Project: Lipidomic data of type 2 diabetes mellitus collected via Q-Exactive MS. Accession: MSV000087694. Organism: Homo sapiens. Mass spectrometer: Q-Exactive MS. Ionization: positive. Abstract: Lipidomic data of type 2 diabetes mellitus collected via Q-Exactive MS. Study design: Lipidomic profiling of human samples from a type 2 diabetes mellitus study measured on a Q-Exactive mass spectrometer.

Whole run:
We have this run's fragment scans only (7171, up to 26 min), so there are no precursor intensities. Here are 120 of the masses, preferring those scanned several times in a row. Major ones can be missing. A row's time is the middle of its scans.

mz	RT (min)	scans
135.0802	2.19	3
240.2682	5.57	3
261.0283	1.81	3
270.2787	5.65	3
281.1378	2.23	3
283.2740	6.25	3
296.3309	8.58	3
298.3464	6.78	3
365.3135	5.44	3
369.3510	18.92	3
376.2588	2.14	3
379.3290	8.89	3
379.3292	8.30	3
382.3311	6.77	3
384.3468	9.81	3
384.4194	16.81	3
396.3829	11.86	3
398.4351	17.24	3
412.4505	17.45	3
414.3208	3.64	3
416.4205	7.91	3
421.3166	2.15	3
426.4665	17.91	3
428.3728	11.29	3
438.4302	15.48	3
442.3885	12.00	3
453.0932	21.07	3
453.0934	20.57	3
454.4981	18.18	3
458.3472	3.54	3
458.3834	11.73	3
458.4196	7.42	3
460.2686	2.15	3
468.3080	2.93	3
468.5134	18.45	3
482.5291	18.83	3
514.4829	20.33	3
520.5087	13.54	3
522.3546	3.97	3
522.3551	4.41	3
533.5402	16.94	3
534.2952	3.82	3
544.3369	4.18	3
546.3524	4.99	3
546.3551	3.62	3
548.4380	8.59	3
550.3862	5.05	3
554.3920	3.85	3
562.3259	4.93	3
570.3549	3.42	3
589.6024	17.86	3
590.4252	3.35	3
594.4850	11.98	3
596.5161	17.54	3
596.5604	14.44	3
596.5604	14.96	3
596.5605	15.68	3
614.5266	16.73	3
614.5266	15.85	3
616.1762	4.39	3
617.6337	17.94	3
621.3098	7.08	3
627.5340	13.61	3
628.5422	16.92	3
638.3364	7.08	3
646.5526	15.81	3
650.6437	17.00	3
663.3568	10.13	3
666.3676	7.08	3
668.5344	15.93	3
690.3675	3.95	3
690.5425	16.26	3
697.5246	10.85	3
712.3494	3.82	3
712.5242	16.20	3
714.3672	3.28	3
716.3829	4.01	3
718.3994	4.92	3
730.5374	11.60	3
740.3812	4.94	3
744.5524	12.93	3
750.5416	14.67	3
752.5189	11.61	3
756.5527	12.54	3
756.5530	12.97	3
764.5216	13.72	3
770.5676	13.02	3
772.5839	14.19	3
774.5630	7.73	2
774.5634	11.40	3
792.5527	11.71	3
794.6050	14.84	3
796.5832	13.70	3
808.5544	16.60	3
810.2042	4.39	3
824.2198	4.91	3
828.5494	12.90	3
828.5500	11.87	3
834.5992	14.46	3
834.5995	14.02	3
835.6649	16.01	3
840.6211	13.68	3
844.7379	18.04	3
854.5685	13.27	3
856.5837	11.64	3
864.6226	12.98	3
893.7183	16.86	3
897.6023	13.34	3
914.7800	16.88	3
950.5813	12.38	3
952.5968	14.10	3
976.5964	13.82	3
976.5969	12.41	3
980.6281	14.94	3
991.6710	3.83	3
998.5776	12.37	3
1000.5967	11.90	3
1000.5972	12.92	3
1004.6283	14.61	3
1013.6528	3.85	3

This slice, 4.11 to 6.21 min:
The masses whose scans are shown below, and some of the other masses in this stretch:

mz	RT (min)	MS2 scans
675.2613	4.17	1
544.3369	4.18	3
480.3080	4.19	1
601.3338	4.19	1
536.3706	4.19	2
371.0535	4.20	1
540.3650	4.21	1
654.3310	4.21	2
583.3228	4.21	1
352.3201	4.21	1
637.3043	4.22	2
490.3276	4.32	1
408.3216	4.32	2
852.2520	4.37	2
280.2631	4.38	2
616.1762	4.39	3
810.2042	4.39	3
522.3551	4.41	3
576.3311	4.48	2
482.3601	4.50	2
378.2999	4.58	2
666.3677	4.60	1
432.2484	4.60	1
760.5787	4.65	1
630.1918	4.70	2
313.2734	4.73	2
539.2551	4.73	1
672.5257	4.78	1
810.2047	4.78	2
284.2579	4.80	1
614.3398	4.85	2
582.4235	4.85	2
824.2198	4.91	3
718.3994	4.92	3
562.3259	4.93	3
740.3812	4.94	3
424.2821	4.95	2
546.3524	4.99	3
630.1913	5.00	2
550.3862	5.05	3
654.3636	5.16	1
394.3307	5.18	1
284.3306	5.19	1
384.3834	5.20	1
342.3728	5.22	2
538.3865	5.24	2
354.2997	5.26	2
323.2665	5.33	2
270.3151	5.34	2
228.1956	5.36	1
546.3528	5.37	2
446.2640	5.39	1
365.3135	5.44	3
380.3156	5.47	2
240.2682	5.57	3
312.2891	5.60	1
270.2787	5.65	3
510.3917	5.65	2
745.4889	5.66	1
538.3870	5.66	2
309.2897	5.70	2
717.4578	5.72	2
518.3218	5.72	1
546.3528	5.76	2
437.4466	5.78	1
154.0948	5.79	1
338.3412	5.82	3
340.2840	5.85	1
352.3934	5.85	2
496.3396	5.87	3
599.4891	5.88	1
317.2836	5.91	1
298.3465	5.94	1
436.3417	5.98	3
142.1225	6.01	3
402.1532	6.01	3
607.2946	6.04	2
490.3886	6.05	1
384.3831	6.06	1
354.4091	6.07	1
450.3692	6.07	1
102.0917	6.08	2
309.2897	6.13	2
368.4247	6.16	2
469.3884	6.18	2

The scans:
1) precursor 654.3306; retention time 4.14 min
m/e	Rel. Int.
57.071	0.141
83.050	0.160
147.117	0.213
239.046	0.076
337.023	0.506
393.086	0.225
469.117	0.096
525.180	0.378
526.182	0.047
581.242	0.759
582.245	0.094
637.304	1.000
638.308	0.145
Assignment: Best ion formula, uncertain: C33H54NO8P2+.

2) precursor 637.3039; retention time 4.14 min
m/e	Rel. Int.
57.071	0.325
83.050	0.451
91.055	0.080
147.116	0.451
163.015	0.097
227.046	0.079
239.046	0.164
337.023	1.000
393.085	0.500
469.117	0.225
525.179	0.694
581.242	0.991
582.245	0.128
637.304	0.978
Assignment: Best ion formula, uncertain: C33H51O8P2+.

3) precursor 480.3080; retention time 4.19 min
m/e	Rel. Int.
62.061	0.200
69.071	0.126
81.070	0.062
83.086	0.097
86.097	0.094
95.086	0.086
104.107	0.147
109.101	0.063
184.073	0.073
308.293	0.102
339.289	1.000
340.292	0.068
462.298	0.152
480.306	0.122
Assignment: Ion formula C23H47NO7P+; adduct and structure open.

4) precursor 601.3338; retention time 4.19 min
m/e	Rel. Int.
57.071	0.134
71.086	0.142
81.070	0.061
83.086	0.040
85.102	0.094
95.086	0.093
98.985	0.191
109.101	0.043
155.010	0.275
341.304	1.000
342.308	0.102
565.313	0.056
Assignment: Ion formula C27H54O12P+; adduct and structure open.

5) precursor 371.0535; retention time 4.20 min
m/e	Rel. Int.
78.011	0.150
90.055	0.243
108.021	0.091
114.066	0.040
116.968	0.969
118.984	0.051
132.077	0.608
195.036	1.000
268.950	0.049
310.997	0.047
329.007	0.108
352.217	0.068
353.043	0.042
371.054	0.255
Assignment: Reads as metal adduct ion. This scan alone may not settle the call. (p = 0.76)

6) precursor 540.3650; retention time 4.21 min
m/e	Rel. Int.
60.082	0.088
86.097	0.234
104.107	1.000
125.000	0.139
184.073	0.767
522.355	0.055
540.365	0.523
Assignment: Likely formula C26H54NO8P ([M+H]+, ion C26H55NO8P+). (p = 0.95). Likely class: Glycerophospholipids.
Peak assignments:
540.365 = C26H55NO8P+ precursor
522.355 = C26H53NO7P+ (H2O lost)
184.073 = C5H15NO4P+
125.000 = C2H6O4P+
104.107 = C5H14NO+
86.097 = C5H12N+
60.082 = C3H10N+

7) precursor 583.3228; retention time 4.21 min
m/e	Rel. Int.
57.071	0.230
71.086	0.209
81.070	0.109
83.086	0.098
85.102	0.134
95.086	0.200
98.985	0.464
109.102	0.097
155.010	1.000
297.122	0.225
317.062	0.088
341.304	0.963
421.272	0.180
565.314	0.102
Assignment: Likely the lipid LPI 18:0 (C27H53O12P, [M+H-H2O]+). (p = 0.83).
Peak assignments:
565.314 = C27H50O10P+ (H2O lost)
421.272 = C21H42O6P+
155.010 = C3H8O5P+
109.102 = C8H13+
98.985 = H4O4P+
95.086 = C7H11+
85.102 = C6H13+
83.086 = C6H11+
81.070 = C6H9+
71.086 = C5H11+
57.071 = C4H9+

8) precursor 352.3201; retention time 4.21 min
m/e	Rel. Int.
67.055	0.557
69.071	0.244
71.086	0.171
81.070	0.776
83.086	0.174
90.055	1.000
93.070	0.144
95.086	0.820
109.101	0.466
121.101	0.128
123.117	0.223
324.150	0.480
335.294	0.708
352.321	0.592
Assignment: Ion formula C22H42NO2+; adduct and structure open. (p = 0.92).
Peak assignments:
352.321 = C22H42NO2+ precursor
123.117 = C9H15+
121.101 = C9H13+
109.101 = C8H13+
95.086 = C7H11+
93.070 = C7H9+
90.055 = C3H8NO2+
83.086 = C6H11+
81.070 = C6H9+
71.086 = C5H11+
69.071 = C5H9+
67.055 = C5H7+

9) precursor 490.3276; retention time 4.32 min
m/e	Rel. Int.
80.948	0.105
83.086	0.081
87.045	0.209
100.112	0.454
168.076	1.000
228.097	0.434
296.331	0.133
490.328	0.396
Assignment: Fragments with one fitting formula: 100.112 C6H14N+, 87.045 C4H7O2+, 83.086 C6H11+.

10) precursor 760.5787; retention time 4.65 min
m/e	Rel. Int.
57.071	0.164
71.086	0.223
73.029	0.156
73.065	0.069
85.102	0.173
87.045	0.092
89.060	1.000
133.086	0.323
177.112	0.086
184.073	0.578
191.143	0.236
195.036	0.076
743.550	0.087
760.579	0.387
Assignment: Fragments with one fitting formula: 133.086 C6H13O3+, 89.060 C4H9O2+, 87.045 C4H7O2+, 85.102 C6H13+, 73.065 C4H9O+, 73.029 C3H5O2+, 71.086 C5H11+. Often a marker: 133.086 (polyethylene glycol unit), 89.060 (polyethylene glycol unit); isomers are possible.

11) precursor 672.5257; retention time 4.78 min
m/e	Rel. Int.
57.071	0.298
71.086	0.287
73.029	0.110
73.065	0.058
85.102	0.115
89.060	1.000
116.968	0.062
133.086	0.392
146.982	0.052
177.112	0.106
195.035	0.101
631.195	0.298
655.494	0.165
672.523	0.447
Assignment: Tentatively CCCCCCCCCCCCCCOCCOCCOCCOCCOCCOCCOCCOCCOCCOCCO or a related isomer (C34H70O11, [M+NH4]+). (p = 0.52). Likely class: Organooxygen compounds.
Peak assignments:
672.523 = C34H74NO11+ precursor
177.112 = C8H17O4+
133.086 = C6H13O3+
89.060 = C4H9O2+
85.102 = C6H13+
73.065 = C4H9O+
73.029 = C3H5O2+
71.086 = C5H11+
57.071 = C4H9+
Chance of each structure for C34H70O11 [M+NH4]+:
CCCCCCCCCCCCCCOCCOCCOCCOCCOCCOCCOCCOCCOCCOCCO, p=0.46
other, p=0.54

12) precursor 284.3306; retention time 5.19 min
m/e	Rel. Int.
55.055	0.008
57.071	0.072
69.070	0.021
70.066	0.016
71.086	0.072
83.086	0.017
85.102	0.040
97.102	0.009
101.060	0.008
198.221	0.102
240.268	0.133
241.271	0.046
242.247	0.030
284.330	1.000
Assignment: Ion formula C19H42N+; adduct and structure open. (p = 1.00).
Peak assignments:
284.330 = C19H42N+ precursor
198.221 = C13H28N+ (C6H14 lost)
97.102 = C7H13+
85.102 = C6H13+
83.086 = C6H11+
71.086 = C5H11+
69.070 = C5H9+
57.071 = C4H9+
55.055 = C4H7+

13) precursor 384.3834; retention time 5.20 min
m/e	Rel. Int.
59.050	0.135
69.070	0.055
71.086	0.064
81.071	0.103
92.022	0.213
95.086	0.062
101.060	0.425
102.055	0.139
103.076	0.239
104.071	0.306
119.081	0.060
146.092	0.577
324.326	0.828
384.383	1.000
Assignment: Best ion formula, uncertain: C24H50NO2+.

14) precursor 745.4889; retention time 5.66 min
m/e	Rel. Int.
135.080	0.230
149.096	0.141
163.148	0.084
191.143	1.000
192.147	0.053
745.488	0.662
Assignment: Fragments with one fitting formula: 149.096 C10H13O+, 135.080 C9H11O+.

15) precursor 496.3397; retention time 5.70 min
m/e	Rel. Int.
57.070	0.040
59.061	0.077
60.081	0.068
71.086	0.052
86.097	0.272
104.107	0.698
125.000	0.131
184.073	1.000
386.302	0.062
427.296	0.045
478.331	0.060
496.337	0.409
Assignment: [M+H]+ of LPC 16:0, C24H50NO7P (rule-based lipid annotation). The spectrum gives chain length, not branching or attachment site.
Peak assignments:
496.337 = C24H51NO7P+ precursor
478.331 = C24H49NO6P+ (H2O lost)
184.073 = C5H15NO4P+
125.000 = C2H6O4P+
104.107 = C5H14NO+
86.097 = C5H12N+
71.086 = C5H11+
60.081 = C3H10N+
57.070 = C4H9+

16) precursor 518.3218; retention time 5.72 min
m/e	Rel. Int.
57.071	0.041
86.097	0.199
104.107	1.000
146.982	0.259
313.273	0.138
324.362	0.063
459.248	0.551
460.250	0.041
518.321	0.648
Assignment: Lipid LPC 16:0 (C24H50NO7P, [M+Na]+), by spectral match. Belongs to lysophosphatidylcholine.
Peak assignments:
518.321 = C24H50NNaO7P+ precursor
459.248 = C21H41NaO7P+ (C3H9N lost)
313.273 = C19H37O3+
146.982 = C2H5NaO4P+
104.107 = C5H14NO+
86.097 = C5H12N+
57.071 = C4H9+

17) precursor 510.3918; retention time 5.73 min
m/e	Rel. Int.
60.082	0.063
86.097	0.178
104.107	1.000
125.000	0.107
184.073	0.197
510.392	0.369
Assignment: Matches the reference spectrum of LPC O-18:0: C26H56NO6P, ion [M+H]+. The spectrum gives chain length, not branching or attachment site. (ether lysophosphatidylcholine).
Peak assignments:
510.392 = C26H57NO6P+ precursor
184.073 = C5H15NO4P+
125.000 = C2H6O4P+
104.107 = C5H14NO+
86.097 = C5H12N+
60.082 = C3H10N+

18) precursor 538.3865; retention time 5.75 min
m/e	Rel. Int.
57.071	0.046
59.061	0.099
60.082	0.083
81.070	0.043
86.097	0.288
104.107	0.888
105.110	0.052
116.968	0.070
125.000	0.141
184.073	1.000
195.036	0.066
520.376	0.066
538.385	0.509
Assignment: LPC 19:0, C27H56NO7P, [M+H]+; lysophosphatidylcholine by its class-specific fragments. The spectrum gives chain length, not branching or attachment site.
Peak assignments:
538.385 = C27H57NO7P+ precursor
520.376 = C27H55NO6P+ (H2O lost)
184.073 = C5H15NO4P+
125.000 = C2H6O4P+
104.107 = C5H14NO+
86.097 = C5H12N+
81.070 = C6H9+
60.082 = C3H10N+
57.071 = C4H9+

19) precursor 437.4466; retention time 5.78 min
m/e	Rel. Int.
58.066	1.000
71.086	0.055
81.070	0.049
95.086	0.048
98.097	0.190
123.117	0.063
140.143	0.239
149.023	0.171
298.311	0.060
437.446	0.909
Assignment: Fragments with one fitting formula: 149.023 C8H5O3+, 140.143 C9H18N+, 123.117 C9H15+, 98.097 C6H12N+, 71.086 C5H11+. Often a marker: 149.023 (phthalate); isomers are possible.

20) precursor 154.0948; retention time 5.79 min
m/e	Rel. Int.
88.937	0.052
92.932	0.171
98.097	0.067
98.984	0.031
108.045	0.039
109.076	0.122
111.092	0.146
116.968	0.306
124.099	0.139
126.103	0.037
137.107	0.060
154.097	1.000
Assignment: No confident match or formula.

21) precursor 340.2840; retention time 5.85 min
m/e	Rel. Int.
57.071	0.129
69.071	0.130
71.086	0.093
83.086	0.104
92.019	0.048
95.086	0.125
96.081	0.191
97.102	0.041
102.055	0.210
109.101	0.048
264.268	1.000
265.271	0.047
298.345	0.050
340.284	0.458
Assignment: Ion formula C20H38NO3+; adduct and structure open.

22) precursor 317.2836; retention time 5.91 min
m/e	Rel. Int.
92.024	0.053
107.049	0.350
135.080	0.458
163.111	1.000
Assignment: Best ion formula, uncertain: C22H37O+. (p = 0.75).
Peak assignments:
163.111 = C11H15O+
135.080 = C9H11O+
107.049 = C7H7O+

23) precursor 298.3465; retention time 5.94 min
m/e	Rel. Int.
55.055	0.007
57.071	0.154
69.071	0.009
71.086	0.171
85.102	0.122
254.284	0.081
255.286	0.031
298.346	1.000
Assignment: Ion formula C20H44N+; adduct and structure open. (p = 1.00). Likely class: Organonitrogen compounds.
Peak assignments:
298.346 = C20H44N+ precursor
85.102 = C6H13+
71.086 = C5H11+
69.071 = C5H9+
57.071 = C4H9+
55.055 = C4H7+

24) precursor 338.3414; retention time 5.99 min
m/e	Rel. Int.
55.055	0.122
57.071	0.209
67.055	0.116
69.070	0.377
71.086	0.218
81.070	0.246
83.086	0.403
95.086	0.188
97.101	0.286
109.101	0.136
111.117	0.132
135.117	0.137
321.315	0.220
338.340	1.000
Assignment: Lipid FA 22:1 amide (C22H43NO, [M+H]+), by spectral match. (fatty acid amide).
Peak assignments:
338.340 = C22H44NO+ precursor
135.117 = C10H15+
111.117 = C8H15+
109.101 = C8H13+
97.101 = C7H13+
95.086 = C7H11+
83.086 = C6H11+
81.070 = C6H9+
71.086 = C5H11+
69.070 = C5H9+
67.055 = C5H7+
57.071 = C4H9+
55.055 = C4H7+

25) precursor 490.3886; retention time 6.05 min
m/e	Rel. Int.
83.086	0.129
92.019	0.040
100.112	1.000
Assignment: Ion formula C30H52NO4+; adduct and structure open. (p = 0.99). Likely class: Steroids and steroid derivatives.
Peak assignments:
100.112 = C6H14N+
83.086 = C6H11+

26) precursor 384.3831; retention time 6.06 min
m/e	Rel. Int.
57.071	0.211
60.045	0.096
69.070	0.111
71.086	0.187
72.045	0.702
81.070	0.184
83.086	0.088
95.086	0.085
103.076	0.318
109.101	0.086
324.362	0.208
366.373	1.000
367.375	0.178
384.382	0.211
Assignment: Likely formula C24H49NO2 ([M+H]+, ion C24H50NO2+). (p = 0.76).
Peak assignments:
384.382 = C24H50NO2+ precursor
366.373 = C24H48NO+ (H2O lost)
109.101 = C8H13+
103.076 = C5H11O2+
95.086 = C7H11+
83.086 = C6H11+
81.070 = C6H9+
72.045 = C3H6NO+
71.086 = C5H11+
69.070 = C5H9+
60.045 = C2H6NO+
57.071 = C4H9+

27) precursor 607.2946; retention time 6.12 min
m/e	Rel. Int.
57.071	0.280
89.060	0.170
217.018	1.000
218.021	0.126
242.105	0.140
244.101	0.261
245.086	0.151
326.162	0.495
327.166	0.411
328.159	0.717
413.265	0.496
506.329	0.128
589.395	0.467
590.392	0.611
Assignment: Fragments with one fitting formula: 89.060 C4H9O2+. Often a marker: 89.060 (polyethylene glycol unit); isomers are possible.

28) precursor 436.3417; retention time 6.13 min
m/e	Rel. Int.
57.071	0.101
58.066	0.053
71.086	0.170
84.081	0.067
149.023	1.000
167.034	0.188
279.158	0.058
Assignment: Likely formula C26H42O4 ([M+NH4]+, ion C26H46NO4+). (p = 0.91). Likely class: Benzene and substituted derivatives.
Peak assignments:
167.034 = C8H7O4+
149.023 = C8H5O3+
71.086 = C5H11+
57.071 = C4H9+
Chance of each structure for C26H42O4 [M+NH4]+:
Dinonyl phthalate, CCCCCCCCCOC(=O)c1ccccc1C(=O)OCCCCCCCCC, p=0.11
Octyl decyl phthalate, CCCCCCCCCCOC(=O)c1ccccc1C(=O)OCCCCCCCC, p=0.05
1-O-heptyl 2-O-undecyl benzene-1,2-dicarboxylate, CCCCCCCCCCCOC(=O)c1ccccc1C(=O)OCCCCCCC, p=0.04
bis(2-ethylheptyl) benzene-1,2-dicarboxylate, CCCCCC(CC)COC(=O)c1ccccc1C(=O)OCC(CC)CCCCC, p=0.03
other, p=0.77

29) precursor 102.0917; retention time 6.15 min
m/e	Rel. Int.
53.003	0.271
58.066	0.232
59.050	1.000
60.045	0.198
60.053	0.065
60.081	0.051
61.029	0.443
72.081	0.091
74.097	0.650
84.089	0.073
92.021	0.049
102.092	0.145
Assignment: Best ion formula, uncertain: C5H12NO+. (p = 0.90).
Peak assignments:
102.092 = C5H12NO+ precursor
74.097 = C4H12N+ (CO lost)
72.081 = C4H10N+ (CH2O lost)
60.081 = C3H10N+ (C2H2O lost)
60.045 = C2H6NO+ (C3H6 lost)
59.050 = C3H7O+ (C2H5N lost)
58.066 = C3H8N+ (C2H4O lost)

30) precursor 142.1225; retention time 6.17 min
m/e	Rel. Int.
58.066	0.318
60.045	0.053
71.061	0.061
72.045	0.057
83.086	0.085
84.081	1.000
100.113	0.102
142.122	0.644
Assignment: Likely formula C8H15NO ([M+H]+, ion C8H16NO+). (p = 0.72).
Peak assignments:
142.122 = C8H16NO+ precursor
100.113 = C6H14N+ (C2H2O lost)
84.081 = C5H10N+ (C3H6O lost)
83.086 = C6H11+ (C2H5NO lost)
72.045 = C3H6NO+ (C5H10 lost)
60.045 = C2H6NO+ (C6H10 lost)
58.066 = C3H8N+ (C5H8O lost)

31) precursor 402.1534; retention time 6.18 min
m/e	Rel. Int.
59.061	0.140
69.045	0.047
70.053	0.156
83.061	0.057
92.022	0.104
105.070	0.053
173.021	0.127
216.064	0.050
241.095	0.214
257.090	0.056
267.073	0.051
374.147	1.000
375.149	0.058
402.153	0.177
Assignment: Fragments with one fitting formula: 105.070 C8H9+, 83.061 C4H7N2+.

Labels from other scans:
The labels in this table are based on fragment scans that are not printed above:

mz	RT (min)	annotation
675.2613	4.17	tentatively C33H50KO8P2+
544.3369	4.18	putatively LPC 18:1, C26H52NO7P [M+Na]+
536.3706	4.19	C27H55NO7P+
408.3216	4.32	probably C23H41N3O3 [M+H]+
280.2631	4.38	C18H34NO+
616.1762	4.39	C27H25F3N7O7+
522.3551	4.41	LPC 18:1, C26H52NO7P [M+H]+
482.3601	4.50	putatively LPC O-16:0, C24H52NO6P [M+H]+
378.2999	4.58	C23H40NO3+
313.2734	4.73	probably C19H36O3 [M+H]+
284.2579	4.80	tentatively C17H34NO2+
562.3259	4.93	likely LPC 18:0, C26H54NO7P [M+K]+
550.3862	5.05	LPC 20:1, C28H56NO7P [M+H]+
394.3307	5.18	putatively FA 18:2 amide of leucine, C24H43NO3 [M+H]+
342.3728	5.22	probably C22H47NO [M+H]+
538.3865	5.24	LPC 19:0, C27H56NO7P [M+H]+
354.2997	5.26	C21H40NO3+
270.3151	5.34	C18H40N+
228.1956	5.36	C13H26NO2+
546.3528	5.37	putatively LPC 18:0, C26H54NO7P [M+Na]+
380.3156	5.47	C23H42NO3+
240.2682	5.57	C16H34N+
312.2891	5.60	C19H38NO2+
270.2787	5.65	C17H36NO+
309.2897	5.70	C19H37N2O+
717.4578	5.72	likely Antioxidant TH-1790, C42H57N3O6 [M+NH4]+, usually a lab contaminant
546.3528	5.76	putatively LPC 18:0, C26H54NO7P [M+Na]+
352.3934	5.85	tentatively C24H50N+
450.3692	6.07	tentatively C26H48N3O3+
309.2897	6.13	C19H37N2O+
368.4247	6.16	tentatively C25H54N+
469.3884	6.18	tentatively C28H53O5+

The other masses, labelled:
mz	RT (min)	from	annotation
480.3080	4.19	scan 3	probably C23H47NO7P+
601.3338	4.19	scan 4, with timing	probably [M+H]+ of the molecule that gives 583.3228 (likely LPI 18:0)
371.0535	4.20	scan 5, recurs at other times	probably a metal adduct ion (perhaps background, or a peak's tail)
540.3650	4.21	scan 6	probably C26H54NO8P [M+H]+
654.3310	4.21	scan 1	tentatively C33H54NO8P2+
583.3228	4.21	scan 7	likely LPI 18:0, C27H53O12P [M+H-H2O]+
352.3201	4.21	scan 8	C22H42NO2+
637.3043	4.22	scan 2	tentatively C33H51O8P2+
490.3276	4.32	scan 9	unknown
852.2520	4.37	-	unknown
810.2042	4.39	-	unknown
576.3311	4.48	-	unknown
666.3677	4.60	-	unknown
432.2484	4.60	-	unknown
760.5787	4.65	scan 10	unknown
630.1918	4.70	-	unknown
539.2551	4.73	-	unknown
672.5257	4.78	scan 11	tentatively CCCCCCCCCCCCCCOCCOCCOCCOCCOCCOCCOCCOCCOCCOCCO or an isomer, C34H70O11 [M+NH4]+, usually a lab contaminant
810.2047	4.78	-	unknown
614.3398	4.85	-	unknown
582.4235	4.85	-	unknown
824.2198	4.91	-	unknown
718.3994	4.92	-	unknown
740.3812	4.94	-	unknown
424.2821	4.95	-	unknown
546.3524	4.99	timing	probably [M+Na]+ of the molecule that gives 562.3259 (likely LPC 18:0)
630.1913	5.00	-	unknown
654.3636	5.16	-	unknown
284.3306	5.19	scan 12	C19H42N+
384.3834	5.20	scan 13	tentatively C24H50NO2+
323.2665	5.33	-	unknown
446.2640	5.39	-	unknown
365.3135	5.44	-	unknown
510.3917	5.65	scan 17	putatively LPC O-18:0, C26H56NO6P [M+H]+
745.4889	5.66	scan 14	unknown
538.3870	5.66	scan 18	LPC 19:0, C27H56NO7P [M+H]+
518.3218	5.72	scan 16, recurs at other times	putatively LPC 16:0, C24H50NO7P [M+Na]+ (perhaps background, or a peak's tail)
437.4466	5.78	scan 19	unknown
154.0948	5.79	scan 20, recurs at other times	unknown (perhaps background, or a peak's tail)
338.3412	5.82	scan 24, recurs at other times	putatively FA 22:1 amide, C22H43NO [M+H]+, usually a lab contaminant (perhaps background, or a peak's tail)
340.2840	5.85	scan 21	probably C20H38NO3+
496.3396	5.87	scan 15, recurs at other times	LPC 16:0, C24H50NO7P [M+H]+ (perhaps background, or a peak's tail)
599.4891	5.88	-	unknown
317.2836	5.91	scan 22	tentatively C22H37O+
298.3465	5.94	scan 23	C20H44N+
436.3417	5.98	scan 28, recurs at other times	probably C26H42O4 [M+NH4]+ (perhaps background, or a peak's tail)
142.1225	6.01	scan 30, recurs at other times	probably C8H15NO [M+H]+ (perhaps background, or a peak's tail)
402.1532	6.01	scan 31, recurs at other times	unknown (perhaps background, or a peak's tail)
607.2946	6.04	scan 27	unknown
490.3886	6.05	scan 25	C30H52NO4+
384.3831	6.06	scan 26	probably C24H49NO2 [M+H]+
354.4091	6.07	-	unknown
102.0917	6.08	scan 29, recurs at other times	tentatively C5H12NO+ (perhaps background, or a peak's tail)

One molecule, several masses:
- At 4.21 min, 2 masses probably come from one molecule, likely LPI 18:0 (C27H53O12P): 583.3228 [M+H-H2O]+ and 601.3338 [M+H]+.
- At 4.93 min, 2 masses probably come from one molecule, likely LPC 18:0 (C26H54NO7P): 562.3259 [M+K]+ and 546.3524 [M+Na]+.